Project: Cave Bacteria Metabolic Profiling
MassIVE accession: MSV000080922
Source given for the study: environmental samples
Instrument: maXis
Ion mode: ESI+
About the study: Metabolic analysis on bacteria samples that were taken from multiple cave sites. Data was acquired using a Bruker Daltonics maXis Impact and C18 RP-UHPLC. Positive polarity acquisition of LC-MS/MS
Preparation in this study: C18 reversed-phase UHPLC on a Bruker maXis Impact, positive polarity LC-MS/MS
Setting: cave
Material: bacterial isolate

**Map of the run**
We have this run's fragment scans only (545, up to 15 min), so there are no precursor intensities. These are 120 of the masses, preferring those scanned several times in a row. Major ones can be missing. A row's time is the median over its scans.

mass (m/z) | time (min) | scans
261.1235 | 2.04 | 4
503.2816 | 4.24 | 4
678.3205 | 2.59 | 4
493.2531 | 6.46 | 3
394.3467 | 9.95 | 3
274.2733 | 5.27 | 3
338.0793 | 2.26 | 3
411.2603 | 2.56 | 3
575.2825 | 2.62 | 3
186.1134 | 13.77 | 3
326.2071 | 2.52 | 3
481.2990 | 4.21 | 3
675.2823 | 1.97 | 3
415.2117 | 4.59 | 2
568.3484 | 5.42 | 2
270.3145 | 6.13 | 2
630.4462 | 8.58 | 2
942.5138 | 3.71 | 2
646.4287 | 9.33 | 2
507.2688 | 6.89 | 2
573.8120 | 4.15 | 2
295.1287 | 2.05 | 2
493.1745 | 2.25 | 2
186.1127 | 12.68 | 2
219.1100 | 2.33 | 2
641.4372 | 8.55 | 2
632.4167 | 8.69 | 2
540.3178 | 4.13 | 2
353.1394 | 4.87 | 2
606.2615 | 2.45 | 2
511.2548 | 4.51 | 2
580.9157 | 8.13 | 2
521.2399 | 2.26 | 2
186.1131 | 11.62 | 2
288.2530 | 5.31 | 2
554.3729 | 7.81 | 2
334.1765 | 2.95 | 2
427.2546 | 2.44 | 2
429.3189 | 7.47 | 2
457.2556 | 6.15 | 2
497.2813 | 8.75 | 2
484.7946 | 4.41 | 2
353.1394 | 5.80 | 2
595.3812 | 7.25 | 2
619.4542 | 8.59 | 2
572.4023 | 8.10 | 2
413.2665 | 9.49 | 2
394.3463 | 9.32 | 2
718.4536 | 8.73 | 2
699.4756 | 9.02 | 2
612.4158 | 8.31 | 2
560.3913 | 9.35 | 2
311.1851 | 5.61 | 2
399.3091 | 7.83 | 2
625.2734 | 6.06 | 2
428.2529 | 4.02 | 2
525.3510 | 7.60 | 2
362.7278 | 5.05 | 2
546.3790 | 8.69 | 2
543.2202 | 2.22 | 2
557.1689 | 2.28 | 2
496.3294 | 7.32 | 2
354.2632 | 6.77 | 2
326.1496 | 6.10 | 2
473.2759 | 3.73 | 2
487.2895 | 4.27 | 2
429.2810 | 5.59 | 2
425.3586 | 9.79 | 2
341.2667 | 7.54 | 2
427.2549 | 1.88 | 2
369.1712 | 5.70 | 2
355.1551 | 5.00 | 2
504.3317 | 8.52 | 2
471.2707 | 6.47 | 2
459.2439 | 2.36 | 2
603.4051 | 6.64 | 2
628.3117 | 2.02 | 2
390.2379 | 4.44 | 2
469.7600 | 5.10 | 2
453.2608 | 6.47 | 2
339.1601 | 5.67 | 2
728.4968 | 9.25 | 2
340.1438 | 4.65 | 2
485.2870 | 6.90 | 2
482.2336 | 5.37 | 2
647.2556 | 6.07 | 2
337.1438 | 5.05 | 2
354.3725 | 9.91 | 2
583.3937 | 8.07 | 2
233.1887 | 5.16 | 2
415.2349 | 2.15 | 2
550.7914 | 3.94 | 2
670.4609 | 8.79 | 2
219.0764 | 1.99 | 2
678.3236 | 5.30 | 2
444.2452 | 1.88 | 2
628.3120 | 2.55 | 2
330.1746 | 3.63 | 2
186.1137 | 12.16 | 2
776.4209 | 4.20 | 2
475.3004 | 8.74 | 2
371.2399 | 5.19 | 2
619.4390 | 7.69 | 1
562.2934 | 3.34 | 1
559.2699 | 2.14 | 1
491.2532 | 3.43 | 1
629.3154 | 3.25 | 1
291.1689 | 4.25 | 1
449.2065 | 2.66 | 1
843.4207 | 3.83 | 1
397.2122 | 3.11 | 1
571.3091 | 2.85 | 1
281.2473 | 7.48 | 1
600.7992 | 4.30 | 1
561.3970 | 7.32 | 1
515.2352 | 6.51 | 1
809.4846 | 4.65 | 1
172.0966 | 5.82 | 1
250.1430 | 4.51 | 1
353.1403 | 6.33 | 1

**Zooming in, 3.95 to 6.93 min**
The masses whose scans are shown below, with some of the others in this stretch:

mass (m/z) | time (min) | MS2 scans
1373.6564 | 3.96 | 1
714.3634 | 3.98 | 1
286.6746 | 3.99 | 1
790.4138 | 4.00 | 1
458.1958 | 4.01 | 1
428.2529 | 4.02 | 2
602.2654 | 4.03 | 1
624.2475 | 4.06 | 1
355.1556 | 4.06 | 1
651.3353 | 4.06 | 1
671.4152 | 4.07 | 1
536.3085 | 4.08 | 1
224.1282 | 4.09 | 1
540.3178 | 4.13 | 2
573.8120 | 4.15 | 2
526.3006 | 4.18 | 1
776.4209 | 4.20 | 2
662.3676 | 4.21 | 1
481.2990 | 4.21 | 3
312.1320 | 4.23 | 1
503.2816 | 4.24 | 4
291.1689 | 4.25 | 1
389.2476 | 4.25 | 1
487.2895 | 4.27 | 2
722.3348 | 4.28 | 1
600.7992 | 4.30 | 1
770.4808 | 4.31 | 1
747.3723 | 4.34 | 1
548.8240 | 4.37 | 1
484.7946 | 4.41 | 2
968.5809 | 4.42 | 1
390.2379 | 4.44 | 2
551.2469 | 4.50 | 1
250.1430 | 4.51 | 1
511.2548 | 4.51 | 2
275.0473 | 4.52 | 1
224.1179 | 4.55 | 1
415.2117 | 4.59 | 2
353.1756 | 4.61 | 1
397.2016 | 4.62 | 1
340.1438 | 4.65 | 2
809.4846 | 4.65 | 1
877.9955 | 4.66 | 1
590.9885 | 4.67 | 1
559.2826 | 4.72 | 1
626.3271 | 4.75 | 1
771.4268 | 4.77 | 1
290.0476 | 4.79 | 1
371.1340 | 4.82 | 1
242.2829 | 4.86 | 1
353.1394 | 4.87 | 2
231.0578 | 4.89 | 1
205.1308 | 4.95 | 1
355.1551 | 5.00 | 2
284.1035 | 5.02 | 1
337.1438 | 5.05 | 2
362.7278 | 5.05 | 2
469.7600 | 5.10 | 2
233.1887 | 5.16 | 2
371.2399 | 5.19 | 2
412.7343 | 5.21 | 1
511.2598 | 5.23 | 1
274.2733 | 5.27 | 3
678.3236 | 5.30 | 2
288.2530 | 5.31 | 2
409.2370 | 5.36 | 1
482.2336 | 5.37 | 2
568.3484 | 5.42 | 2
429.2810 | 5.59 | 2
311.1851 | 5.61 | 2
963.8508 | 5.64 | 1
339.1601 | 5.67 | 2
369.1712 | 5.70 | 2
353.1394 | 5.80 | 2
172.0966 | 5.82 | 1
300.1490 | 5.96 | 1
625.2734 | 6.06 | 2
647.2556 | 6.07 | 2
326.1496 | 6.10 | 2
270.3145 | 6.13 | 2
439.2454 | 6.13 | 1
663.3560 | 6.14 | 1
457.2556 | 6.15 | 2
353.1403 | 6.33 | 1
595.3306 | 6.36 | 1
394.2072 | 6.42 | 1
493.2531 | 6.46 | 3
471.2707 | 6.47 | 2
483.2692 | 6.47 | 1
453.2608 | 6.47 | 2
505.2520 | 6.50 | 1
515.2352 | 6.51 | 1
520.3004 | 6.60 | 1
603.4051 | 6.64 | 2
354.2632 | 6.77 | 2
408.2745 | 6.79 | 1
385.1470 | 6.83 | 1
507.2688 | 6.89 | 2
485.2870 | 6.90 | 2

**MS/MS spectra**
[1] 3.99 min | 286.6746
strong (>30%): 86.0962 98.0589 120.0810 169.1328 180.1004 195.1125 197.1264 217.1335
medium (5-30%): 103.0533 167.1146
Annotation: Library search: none. No formula scored well. Fragments with one fitting formula: 86.0962 C5H12N+. Often a marker: 86.0962 (leucine or isoleucine immonium); isomers are possible.

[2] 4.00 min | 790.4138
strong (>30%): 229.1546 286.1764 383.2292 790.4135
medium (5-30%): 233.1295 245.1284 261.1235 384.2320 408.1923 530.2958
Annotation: [M+H]+ of C41H55N7O9; probably CCC(C)C(NC(=O)C1CCCN1C(=O)CNC(=O)C1CCCN1C(=O)C(Cc1ccccc1)NC(=O)C1CCCN1C(=O)C(N)Cc1ccc(O)cc1)C(=O)O or a near isomer.
Assigned peaks:
  229.1546 C11H21N2O3+
  233.1295 C13H17N2O2+
  245.1284 C14H17N2O2+
  261.1235 C14H17N2O3+
  790.4135 C41H56N7O9+ precursor

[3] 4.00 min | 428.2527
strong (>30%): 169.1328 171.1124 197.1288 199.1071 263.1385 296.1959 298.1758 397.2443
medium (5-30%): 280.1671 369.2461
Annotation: Tentative composition C19H34N5O6+. The call may need more than this one scan.
Assigned peaks:
  169.1328 C9H17N2O+
  171.1124 C8H15N2O2+
  197.1288 C10H17N2O2+
  199.1071 C9H15N2O3+
  263.1385 C14H19N2O3+
  280.1671 C14H22N3O3+
  369.2461 C18H33N4O4+ (CHNO2 lost)

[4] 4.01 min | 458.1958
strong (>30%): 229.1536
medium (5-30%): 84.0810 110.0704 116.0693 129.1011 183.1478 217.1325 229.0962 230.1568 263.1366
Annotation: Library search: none. No formula scored well. Fragments with one fitting formula: 116.0693 C5H10NO2+, 84.0810 C5H10N+.

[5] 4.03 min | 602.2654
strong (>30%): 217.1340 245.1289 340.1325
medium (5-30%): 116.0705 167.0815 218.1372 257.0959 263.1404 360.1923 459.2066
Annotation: Ion C29H40N5O7S+, likely [M+H]+ of C29H39N5O7S; structure open.
Ranked candidates for C29H39N5O7S [M+H]+:
  CSCCC(NC(=O)C1CCC(=O)N1)C(=O)N1CCCC1C(=O)NC(Cc1ccccc1)C(=O)N1CCCC1C(=O)O (in silico), p=0.22
  something else, p=0.78
Assigned peaks:
  116.0705 C5H10NO2+
  167.0815 C8H11N2O2+
  217.1340 C13H17N2O+
  245.1289 C14H17N2O2+

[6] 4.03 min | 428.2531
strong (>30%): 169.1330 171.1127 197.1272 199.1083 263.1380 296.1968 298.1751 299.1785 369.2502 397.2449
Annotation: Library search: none. Candidate ion formulas, none certain: C24H34N3O4+, score 0.20.

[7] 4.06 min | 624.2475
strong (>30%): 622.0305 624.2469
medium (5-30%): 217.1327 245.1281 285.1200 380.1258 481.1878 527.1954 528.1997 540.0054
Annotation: Appears at about the same time as scan 5, and together they fit one molecule, C29H39N5O7S, as [M+H]+ there and [M+Na]+ here. That would make the ion C29H39N5NaO7S+.

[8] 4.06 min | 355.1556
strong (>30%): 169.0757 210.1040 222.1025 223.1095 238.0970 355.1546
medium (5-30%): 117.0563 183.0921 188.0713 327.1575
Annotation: Tentative composition C22H19N4O+.
Ranked candidates for C22H18N4O [M+H]+:
  O=C1Nc2ccccc2C1Cc1cncc(Cc2c[nH]c3ccccc23)n1 (in silico), p=0.11
  Oc1ccc2c(Cc3cnc(Cc4c[nH]c5ccccc45)cn3)c[nH]c2c1 (in silico), p=0.05
  something else, p=0.84
Assigned peaks:
  169.0757 C11H9N2+
  183.0921 C12H11N2+
  210.1040 C13H12N3+
  222.1025 C14H12N3+
  238.0970 C14H12N3O+
  327.1575 C21H19N4+ (CO lost)
  355.1546 C22H19N4O+ precursor

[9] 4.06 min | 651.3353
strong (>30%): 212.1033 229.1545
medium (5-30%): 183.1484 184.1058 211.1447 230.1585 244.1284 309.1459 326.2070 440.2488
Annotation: Tentative composition C30H47N6O10+. A better scan would help confirm this.
Assigned peaks:
  183.1484 C10H19N2O+
  211.1447 C11H19N2O2+
  212.1033 C9H14N3O3+
  229.1545 C11H21N2O3+
  244.1284 C10H18N3O4+

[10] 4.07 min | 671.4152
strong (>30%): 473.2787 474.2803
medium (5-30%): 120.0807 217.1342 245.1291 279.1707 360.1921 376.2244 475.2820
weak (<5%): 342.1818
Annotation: Tentatively CC(C)CC(NC(=O)C(Cc1ccccc1)NC(=O)C1CCCN1C(=O)C1CCCN1C(=O)C(NC(=O)C(N)C(C)C)C(C)C)C(=O)O or a related isomer (C35H54N6O7, [M+H]+). Likely class: Polypeptides.
Assigned peaks:
  120.0807 C8H10N+
  217.1342 C13H17N2O+
  245.1291 C14H17N2O2+
  279.1707 C15H23N2O3+
  473.2787 C25H37N4O5+

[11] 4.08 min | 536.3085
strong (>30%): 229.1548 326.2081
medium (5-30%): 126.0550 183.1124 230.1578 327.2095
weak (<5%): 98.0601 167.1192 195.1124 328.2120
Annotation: Ion C26H42N5O7+, likely [M+H]+ of C26H41N5O7; structure open.
Ranked candidates for C26H41N5O7 [M+H]+:
  CCC(C)C(NC(=O)C1CCCN1C(=O)C1CCCN1C(=O)C(NC(=O)C1CCC(=O)N1)C(C)C)C(=O)O (in silico), p=0.10
  CC(C)CC(NC(=O)C1CCCN1C(=O)C1CCCN1C(=O)C(NC(=O)C1CCC(=O)N1)C(C)C)C(=O)O (in silico), p=0.06
  something else, p=0.84
Assigned peaks:
  126.0550 C6H8NO2+
  183.1124 C9H15N2O2+
  195.1124 C10H15N2O2+
  229.1548 C11H21N2O3+

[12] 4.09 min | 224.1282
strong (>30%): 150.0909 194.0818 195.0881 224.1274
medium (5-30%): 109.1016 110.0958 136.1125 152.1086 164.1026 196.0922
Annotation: Tentative composition C12H18NO3+.
Assigned peaks:
  109.1016 C8H13+
  110.0958 C7H12N+
  136.1125 C9H14N+ (C3H4O3 lost)
  150.0909 C9H12NO+ (C3H6O2 lost)
  152.1086 C9H14NO+ (C3H4O2 lost)
  194.0818 C10H12NO3+ (C2H6 lost)
  224.1274 C12H18NO3+ precursor

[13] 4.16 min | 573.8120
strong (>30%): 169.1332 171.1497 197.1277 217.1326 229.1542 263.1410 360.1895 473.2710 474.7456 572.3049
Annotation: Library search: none. No formula scored well.

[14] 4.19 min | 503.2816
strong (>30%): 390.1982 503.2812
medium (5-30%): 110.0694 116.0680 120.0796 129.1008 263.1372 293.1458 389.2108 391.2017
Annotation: Tentative composition C24H40N4NaO6+. Another ion of the same compound would help confirm this.
Assigned peaks:
  110.0694 C3H9N3Na+
  129.1008 C6H13N2O+
  389.2108 C21H29N2O5+
  503.2812 C24H40N4NaO6+ precursor

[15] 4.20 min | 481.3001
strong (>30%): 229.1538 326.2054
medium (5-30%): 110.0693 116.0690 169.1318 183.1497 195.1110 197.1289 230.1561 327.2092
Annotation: Ion C24H41N4O6+, likely [M+H]+ of C24H40N4O6; structure open. A better scan would help confirm this.
Assigned peaks:
  169.1318 C9H17N2O+
  183.1497 C10H19N2O+
  197.1289 C10H17N2O2+
  229.1538 C11H21N2O3+
  326.2054 C16H28N3O4+

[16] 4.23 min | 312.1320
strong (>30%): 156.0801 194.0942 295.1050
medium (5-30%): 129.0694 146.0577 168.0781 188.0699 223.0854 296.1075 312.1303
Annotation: Ion formula C17H18N3O3+; adduct and structure open.
Assigned peaks:
  129.0694 C10H9+
  146.0577 C4H8N3O3+
  156.0801 C11H10N+
  188.0699 C11H10NO2+
  223.0854 C14H11N2O+ (C3H7NO2 lost)
  295.1050 C17H15N2O3+ (NH3 lost)

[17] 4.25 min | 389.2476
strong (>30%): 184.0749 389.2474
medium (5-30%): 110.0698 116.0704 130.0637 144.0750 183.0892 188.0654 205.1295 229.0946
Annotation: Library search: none. No formula scored well. Fragments with one fitting formula: 144.0750 C5H10N3O2+, 116.0704 C5H10NO2+.

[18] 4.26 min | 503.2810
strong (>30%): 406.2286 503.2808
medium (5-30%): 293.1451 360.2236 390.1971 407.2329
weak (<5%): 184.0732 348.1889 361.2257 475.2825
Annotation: Elutes with scan 15, and together they fit one molecule, C24H40N4O6, as [M+H]+ there and [M+Na]+ here. So this ion is probably C24H40N4NaO6+.
Assigned peaks:
  390.1971 C18H29N3NaO5+
  406.2286 C19H33N3NaO5+ (C5H7NO lost)
  503.2808 C24H40N4NaO6+ precursor

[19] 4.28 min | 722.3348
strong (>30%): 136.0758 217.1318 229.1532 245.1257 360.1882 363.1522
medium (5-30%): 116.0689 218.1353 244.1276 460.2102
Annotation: Ion C37H48N5O10+, likely [M+H]+ of C37H47N5O10; structure open.
Assigned peaks:
  136.0758 C8H10NO+
  229.1532 C11H21N2O3+

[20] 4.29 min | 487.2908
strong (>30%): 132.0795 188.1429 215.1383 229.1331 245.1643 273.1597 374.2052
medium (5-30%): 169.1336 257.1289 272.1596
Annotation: Ion C26H39N4O5+, likely [M+H]+ of C26H38N4O5; structure open.
Assigned peaks:
  132.0795 C9H10N+
  169.1336 C9H17N2O+
  188.1429 C13H18N+
  215.1383 C10H19N2O3+
  229.1331 C14H17N2O+
  245.1643 C15H21N2O+
  257.1289 C15H17N2O2+
  272.1596 C12H22N3O4+
  273.1597 C16H21N2O2+
  374.2052 C20H28N3O4+

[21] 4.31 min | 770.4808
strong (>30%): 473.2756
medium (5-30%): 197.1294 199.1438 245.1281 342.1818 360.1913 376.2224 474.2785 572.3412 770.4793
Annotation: Ion C40H64N7O8+, likely [M+H]+ of C40H63N7O8; structure open. Likely class: Polypeptides.
Ranked candidates for C40H63N7O8 [M+H]+:
  CC(C)CC(NC(=O)C(Cc1ccccc1)NC(=O)C1CCCN1C(=O)C1CCCN1C(=O)C(NC(=O)C(NC(=O)C(N)C(C)C)C(C)C)C(C)C)C(=O)O (in silico), p=0.15
  something else, p=0.85
Assigned peaks:
  197.1294 C10H17N2O2+
  199.1438 C10H19N2O2+
  245.1281 C14H17N2O2+
  770.4793 C40H64N7O8+ precursor

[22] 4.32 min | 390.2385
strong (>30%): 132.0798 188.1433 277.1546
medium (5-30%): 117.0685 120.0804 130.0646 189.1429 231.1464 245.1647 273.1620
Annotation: Tentative composition C21H32N3O4+.
Assigned peaks:
  117.0685 C9H9+
  120.0804 C8H10N+
  130.0646 C9H8N+
  132.0798 C9H10N+
  188.1433 C13H18N+
  245.1647 C15H21N2O+
  273.1620 C16H21N2O2+
  277.1546 C15H21N2O3+

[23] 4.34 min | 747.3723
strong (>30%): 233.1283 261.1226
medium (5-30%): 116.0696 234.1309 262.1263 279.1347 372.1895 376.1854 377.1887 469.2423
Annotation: Ion C39H51N6O9+, likely [M+H]+ of C39H50N6O9; structure open. Likely class: Polypeptides.
Assigned peaks:
  116.0696 C5H10NO2+
  233.1283 C13H17N2O2+

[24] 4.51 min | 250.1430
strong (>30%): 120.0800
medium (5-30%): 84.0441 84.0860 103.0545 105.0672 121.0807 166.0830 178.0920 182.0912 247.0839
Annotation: Ion formula C14H20NO3+; adduct and structure open.
Assigned peaks:
  84.0441 C4H6NO+
  103.0545 C8H7+
  120.0800 C8H10N+

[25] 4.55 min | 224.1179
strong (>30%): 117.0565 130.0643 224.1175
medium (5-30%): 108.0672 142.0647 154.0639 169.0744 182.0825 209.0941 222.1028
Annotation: Ion formula C14H14N3+; adduct and structure open. A better scan would help confirm this.
Assigned peaks:
  130.0643 C9H8N+ (C5H6N2 lost)
  142.0647 C10H8N+ (C4H6N2 lost)
  154.0639 C11H8N+ (C3H6N2 lost)
  169.0744 C11H9N2+ (C3H5N lost)
  224.1175 C14H14N3+ precursor

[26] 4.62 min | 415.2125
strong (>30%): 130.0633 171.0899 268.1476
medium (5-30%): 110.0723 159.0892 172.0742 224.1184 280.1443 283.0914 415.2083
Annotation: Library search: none. No formula scored well.

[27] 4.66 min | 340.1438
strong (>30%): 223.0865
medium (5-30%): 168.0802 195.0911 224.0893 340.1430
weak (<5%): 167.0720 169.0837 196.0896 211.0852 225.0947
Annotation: Tentative composition C22H18N3O+.
Ranked candidates for C22H17N3O [M+H]+:
  Lysiformine, Oc1cnc(Cc2c[nH]c3ccccc23)cc1-c1c[nH]c2ccccc12, p=0.46
  something else, p=0.54
Assigned peaks:
  168.0802 C12H10N+
  195.0911 C13H11N2+
  223.0865 C14H11N2O+
  340.1430 C22H18N3O+ precursor

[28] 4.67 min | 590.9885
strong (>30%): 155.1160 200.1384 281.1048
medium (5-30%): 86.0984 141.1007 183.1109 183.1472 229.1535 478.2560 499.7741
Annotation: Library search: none. No formula scored well. Fragments with one fitting formula: 86.0984 C5H12N+. Often a marker: 86.0984 (leucine or isoleucine immonium); isomers are possible.

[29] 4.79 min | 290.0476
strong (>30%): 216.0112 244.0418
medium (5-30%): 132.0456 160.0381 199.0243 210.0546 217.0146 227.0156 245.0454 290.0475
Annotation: Ion C14H12NO4S+, likely [M+H]+ of C14H11NO4S; structure open.
Ranked candidates for C14H11NO4S [M+H]+:
  O=C1C2=C(SCCC(C(=O)O)N2)C(=O)c2ccccc21 (in silico), p=0.20
  something else, p=0.80
Assigned peaks:
  132.0456 C8H6NO+
  160.0381 C9H6NO2+
  210.0546 C13H8NO2+ (CH4O2S lost)
  216.0112 C11H6NO2S+ (C3H6O2 lost)
  227.0156 C13H7O2S+ (CH5NO2 lost)
  244.0418 C13H10NO2S+ (CH2O2 lost)
  290.0475 C14H12NO4S+ precursor

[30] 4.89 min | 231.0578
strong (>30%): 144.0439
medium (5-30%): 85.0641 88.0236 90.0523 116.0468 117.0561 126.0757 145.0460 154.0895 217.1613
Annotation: Ion C12H11N2OS+, likely [M+H]+ of C12H10N2OS; structure open. Likely class: Indoles and derivatives. A better scan would help confirm this.
Ranked candidates for C12H10N2OS [M+H]+:
  3-(4,5-dihydro-1,3-thiazole-2-carbonyl)-1H-indole, O=C(C1=NCCS1)c1c[nH]c2ccccc12, p=0.49
  something else, p=0.51
Assigned peaks:
  144.0439 C9H6NO+ (C3H5NS lost)

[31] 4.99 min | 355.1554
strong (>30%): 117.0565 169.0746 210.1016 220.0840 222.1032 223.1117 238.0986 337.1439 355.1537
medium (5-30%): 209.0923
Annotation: Ion C22H19N4O+, likely [M+H]+ of C22H18N4O; structure open. Likely class: Indoles and derivatives.
Assigned peaks:
  169.0746 C11H9N2+
  210.1016 C13H12N3+
  222.1032 C14H12N3+
  223.1117 C16H15O+
  238.0986 C14H12N3O+
  337.1439 C22H17N4+ (H2O lost)
  355.1537 C22H19N4O+ precursor

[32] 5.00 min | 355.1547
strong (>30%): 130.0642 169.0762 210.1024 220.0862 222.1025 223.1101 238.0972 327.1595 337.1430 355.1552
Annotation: Ion C22H19N4O+, likely [M+H]+ of C22H18N4O; structure open.
Assigned peaks:
  130.0642 C9H8N+
  169.0762 C11H9N2+
  210.1024 C13H12N3+
  220.0862 C14H10N3+
  222.1025 C14H12N3+
  238.0972 C14H12N3O+
  327.1595 C21H19N4+ (CO lost)
  337.1430 C22H17N4+ (H2O lost)
  355.1552 C22H19N4O+ precursor

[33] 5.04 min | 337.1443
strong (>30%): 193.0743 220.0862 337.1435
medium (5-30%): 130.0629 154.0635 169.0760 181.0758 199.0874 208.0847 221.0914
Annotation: Appears at about the same time as scan 31, and together they fit one molecule, C22H18N4O, as [M+H]+ there and [M+H-H2O]+ here. So this ion is probably C22H17N4+.
Assigned peaks:
  154.0635 C11H8N+
  169.0760 C11H9N2+
  181.0758 C12H9N2+
  193.0743 C13H9N2+
  208.0847 C13H10N3+
  220.0862 C14H10N3+
  337.1435 C22H17N4+ precursor

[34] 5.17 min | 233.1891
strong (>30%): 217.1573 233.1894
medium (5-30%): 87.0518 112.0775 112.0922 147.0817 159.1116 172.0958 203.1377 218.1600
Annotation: Ion formula C16H25O+; adduct and structure open. A better scan would help confirm this. Some main peaks are unassigned, so the spectrum may be mixed.

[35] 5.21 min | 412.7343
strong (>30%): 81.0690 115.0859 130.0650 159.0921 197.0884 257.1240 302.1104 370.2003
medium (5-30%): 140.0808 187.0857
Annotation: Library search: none. No formula scored well. Fragments with one fitting formula: 115.0859 C5H11N2O+.

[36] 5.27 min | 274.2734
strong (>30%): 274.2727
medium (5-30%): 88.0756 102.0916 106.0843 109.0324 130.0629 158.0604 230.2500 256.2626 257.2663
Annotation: Tentative composition C16H36NO2+.

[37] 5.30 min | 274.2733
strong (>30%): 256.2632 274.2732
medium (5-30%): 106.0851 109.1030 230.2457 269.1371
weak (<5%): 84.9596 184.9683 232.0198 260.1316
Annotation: Tentative composition C16H36NO2+.

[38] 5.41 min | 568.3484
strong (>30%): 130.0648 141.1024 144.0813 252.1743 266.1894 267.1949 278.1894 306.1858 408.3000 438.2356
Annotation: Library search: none. No formula scored well.

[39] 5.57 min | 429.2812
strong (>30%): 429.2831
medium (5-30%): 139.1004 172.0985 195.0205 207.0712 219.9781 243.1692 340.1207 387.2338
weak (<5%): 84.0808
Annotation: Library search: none. No formula scored well. Precursor loses C3H6 to 387.2338. Fragments with one fitting formula: 84.0808 C5H10N+. Often a marker: 84.0808 (lysine or pipecolate immonium); isomers are possible.

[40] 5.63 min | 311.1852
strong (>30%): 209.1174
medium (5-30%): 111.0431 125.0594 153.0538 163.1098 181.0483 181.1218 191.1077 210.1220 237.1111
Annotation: Ion C17H27O5+, likely [M+H]+ of C17H26O5; structure open.
Assigned peaks:
  111.0431 C6H7O2+
  125.0594 C7H9O2+
  153.0538 C8H9O3+
  181.0483 C9H9O4+
  181.1218 C11H17O2+
  191.1077 C12H15O2+
  209.1174 C12H17O3+
  237.1111 C13H17O4+ (C4H10O lost)

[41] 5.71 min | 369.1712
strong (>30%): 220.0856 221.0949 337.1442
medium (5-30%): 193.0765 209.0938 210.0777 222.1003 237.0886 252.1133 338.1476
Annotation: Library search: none. No formula scored well. Precursor loses CH4O to 337.1442.

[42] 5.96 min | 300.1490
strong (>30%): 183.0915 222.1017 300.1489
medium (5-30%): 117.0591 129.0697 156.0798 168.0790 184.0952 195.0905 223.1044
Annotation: Ion C20H18N3+, likely [M+H]+ of C20H17N3; structure open. Likely class: Indoles and derivatives.
Ranked candidates for C20H17N3 [M+H]+:
  c1ccc(Cc2cnc(Cc3c[nH]c4ccccc34)cn2)cc1 (in silico), p=0.22
  something else, p=0.78
Assigned peaks:
  129.0697 C10H9+
  156.0798 C11H10N+
  168.0790 C12H10N+
  183.0915 C12H11N2+
  195.0905 C13H11N2+
  222.1017 C14H12N3+ (C6H6 lost)
  300.1489 C20H18N3+ precursor

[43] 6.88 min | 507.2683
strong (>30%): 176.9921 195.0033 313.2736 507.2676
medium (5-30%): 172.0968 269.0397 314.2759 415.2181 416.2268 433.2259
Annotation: Probably LPG 16:0, C22H45O9P, as [M+Na]+.
Assigned peaks:
  176.9921 C3H7NaO5P+
  313.2736 C19H37O3+
  415.2181 C19H37NaO6P+ (C3H8O3 lost)
  507.2676 C22H45NaO9P+ precursor

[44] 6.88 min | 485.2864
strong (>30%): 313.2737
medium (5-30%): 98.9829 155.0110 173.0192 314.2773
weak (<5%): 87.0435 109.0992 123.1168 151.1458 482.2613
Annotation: Comes out with scan 43, and the two masses fit one molecule, C22H45O9P, as [M+Na]+ there and [M+H]+ here. C22H45O9P, [M+H]+: LPG 16:0 or an isomer (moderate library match).
Assigned peaks:
  173.0192 C3H10O6P+
  313.2737 C19H37O3+

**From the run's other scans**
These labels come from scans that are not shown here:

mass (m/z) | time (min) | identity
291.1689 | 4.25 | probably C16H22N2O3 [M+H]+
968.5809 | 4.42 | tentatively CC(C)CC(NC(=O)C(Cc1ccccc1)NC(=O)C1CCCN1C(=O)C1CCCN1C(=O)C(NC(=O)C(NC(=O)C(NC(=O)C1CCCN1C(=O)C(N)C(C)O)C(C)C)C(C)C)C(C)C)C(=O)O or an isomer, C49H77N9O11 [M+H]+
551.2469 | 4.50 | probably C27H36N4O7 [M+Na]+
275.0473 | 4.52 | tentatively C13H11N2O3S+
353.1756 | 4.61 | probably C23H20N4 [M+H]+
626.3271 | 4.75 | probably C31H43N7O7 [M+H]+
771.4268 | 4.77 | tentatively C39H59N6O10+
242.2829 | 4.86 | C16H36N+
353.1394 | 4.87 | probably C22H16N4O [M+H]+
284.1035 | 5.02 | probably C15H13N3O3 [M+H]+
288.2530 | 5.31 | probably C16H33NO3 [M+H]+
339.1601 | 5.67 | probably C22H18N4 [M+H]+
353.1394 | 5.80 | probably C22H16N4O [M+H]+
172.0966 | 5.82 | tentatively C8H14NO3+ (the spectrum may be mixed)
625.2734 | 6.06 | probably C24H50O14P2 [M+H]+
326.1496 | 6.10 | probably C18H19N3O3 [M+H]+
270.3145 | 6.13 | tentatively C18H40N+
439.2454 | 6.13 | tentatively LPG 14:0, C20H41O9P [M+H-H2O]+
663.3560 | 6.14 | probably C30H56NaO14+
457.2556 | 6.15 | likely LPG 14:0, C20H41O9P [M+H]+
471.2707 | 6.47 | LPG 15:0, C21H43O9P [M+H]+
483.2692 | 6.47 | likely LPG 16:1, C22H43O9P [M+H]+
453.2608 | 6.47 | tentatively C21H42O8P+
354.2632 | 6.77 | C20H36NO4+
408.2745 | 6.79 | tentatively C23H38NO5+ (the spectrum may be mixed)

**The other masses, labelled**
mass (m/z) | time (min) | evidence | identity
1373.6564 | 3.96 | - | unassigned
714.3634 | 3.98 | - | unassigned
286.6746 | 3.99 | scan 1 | unassigned
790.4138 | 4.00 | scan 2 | likely CCC(C)C(NC(=O)C1CCCN1C(=O)CNC(=O)C1CCCN1C(=O)C(Cc1ccccc1)NC(=O)C1CCCN1C(=O)C(N)Cc1ccc(O)cc1)C(=O)O or an isomer, C41H55N7O9 [M+H]+
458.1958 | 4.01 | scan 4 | unassigned
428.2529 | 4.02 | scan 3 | tentatively C19H34N5O6+
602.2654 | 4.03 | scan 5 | probably C29H39N5O7S [M+H]+
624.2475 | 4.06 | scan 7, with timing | probably [M+Na]+ of the molecule that gives 602.2654 (C29H39N5O7S)
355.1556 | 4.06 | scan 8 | tentatively C22H19N4O+
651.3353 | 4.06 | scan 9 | tentatively C30H47N6O10+
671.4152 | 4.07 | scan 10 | tentatively CC(C)CC(NC(=O)C(Cc1ccccc1)NC(=O)C1CCCN1C(=O)C1CCCN1C(=O)C(NC(=O)C(N)C(C)C)C(C)C)C(=O)O or an isomer, C35H54N6O7 [M+H]+
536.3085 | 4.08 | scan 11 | probably C26H41N5O7 [M+H]+
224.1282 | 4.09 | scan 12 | tentatively C12H18NO3+
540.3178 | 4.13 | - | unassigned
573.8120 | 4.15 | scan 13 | unassigned
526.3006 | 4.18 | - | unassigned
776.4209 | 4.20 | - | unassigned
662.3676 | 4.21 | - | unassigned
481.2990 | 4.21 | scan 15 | probably C24H40N4O6 [M+H]+
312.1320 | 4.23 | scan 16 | C17H18N3O3+
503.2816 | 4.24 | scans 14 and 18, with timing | probably [M+Na]+ of the molecule that gives 481.2990 (C24H40N4O6)
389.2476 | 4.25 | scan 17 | unassigned
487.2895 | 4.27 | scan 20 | probably C26H38N4O5 [M+H]+
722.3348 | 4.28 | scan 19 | probably C37H47N5O10 [M+H]+
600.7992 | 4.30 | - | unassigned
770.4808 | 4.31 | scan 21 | probably C40H63N7O8 [M+H]+
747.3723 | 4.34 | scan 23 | probably C39H50N6O9 [M+H]+
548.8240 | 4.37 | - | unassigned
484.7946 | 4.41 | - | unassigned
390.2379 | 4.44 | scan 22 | tentatively C21H32N3O4+
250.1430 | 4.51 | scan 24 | C14H20NO3+
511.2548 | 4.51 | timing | probably [M+H-H2O]+ of the molecule that gives 551.2469 (C27H36N4O7)
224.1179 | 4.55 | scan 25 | probably C14H14N3+
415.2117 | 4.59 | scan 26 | unassigned
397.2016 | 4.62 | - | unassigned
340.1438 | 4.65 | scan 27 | tentatively C22H18N3O+
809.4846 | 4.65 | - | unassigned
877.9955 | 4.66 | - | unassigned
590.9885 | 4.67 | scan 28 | unassigned
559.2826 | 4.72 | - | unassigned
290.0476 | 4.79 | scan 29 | probably C14H11NO4S [M+H]+
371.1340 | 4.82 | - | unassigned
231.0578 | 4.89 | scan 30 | probably C12H10N2OS [M+H]+
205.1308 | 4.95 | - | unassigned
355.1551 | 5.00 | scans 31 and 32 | probably C22H18N4O [M+H]+
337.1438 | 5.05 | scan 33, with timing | probably [M+H-H2O]+ of the molecule that gives 355.1551 (C22H18N4O)
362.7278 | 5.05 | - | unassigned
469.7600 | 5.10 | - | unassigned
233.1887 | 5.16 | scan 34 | probably C16H25O+ (the spectrum may be mixed)
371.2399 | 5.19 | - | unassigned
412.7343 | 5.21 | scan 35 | unassigned
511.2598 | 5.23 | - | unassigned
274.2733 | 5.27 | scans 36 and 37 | tentatively C16H36NO2+
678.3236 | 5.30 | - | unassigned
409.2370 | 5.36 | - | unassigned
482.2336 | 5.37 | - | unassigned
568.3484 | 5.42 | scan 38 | unassigned
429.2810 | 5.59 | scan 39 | unassigned
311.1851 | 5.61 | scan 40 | probably C17H26O5 [M+H]+
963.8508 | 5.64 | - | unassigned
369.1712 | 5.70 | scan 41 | unassigned
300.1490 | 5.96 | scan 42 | probably C20H17N3 [M+H]+
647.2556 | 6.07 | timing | probably [M+Na]+ of the molecule that gives 625.2734 (C24H50O14P2)
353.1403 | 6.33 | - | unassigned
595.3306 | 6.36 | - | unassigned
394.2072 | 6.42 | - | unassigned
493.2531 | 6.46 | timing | probably [M+Na]+ of the molecule that gives 471.2707 (LPG 15:0)
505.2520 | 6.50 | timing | probably [M+Na]+ of the molecule that gives 483.2692 (likely LPG 16:1)
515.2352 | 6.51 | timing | probably [M+2Na-H]+ of the molecule that gives 471.2707 (LPG 15:0)
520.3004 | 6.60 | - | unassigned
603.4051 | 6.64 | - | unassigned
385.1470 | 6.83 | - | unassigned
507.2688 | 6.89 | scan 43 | likely LPG 16:0, C22H45O9P [M+Na]+
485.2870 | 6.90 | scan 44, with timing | probably [M+H]+ of the molecule that gives 507.2688 (likely LPG 16:0)

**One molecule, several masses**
- At 4.03 min, 2 masses probably come from one molecule, C29H39N5O7S: 602.2654 [M+H]+ and 624.2475 [M+Na]+.
- At 4.21 min, 2 masses probably come from one molecule, C24H40N4O6: 481.2990 [M+H]+ and 503.2816 [M+Na]+.
- At 4.50 min, 2 masses probably come from one molecule, C27H36N4O7: 551.2469 [M+Na]+ and 511.2548 [M+H-H2O]+.
- At 5.00 min, 2 masses probably come from one molecule, C22H18N4O: 355.1551 [M+H]+ and 337.1438 [M+H-H2O]+.
- At 6.06 min, 2 masses probably come from one molecule, C24H50O14P2: 625.2734 [M+H]+ and 647.2556 [M+Na]+.
- At 6.47 min, 3 masses probably come from one molecule, LPG 15:0 (C21H43O9P): 471.2707 [M+H]+, 493.2531 [M+Na]+ and 515.2352 [M+2Na-H]+.
- At 6.47 min, 2 masses probably come from one molecule, likely LPG 16:1 (C22H43O9P): 483.2692 [M+H]+ and 505.2520 [M+Na]+.
- At 6.89 min, 2 masses probably come from one molecule, likely LPG 16:0 (C22H45O9P): 507.2688 [M+Na]+ and 485.2870 [M+H]+.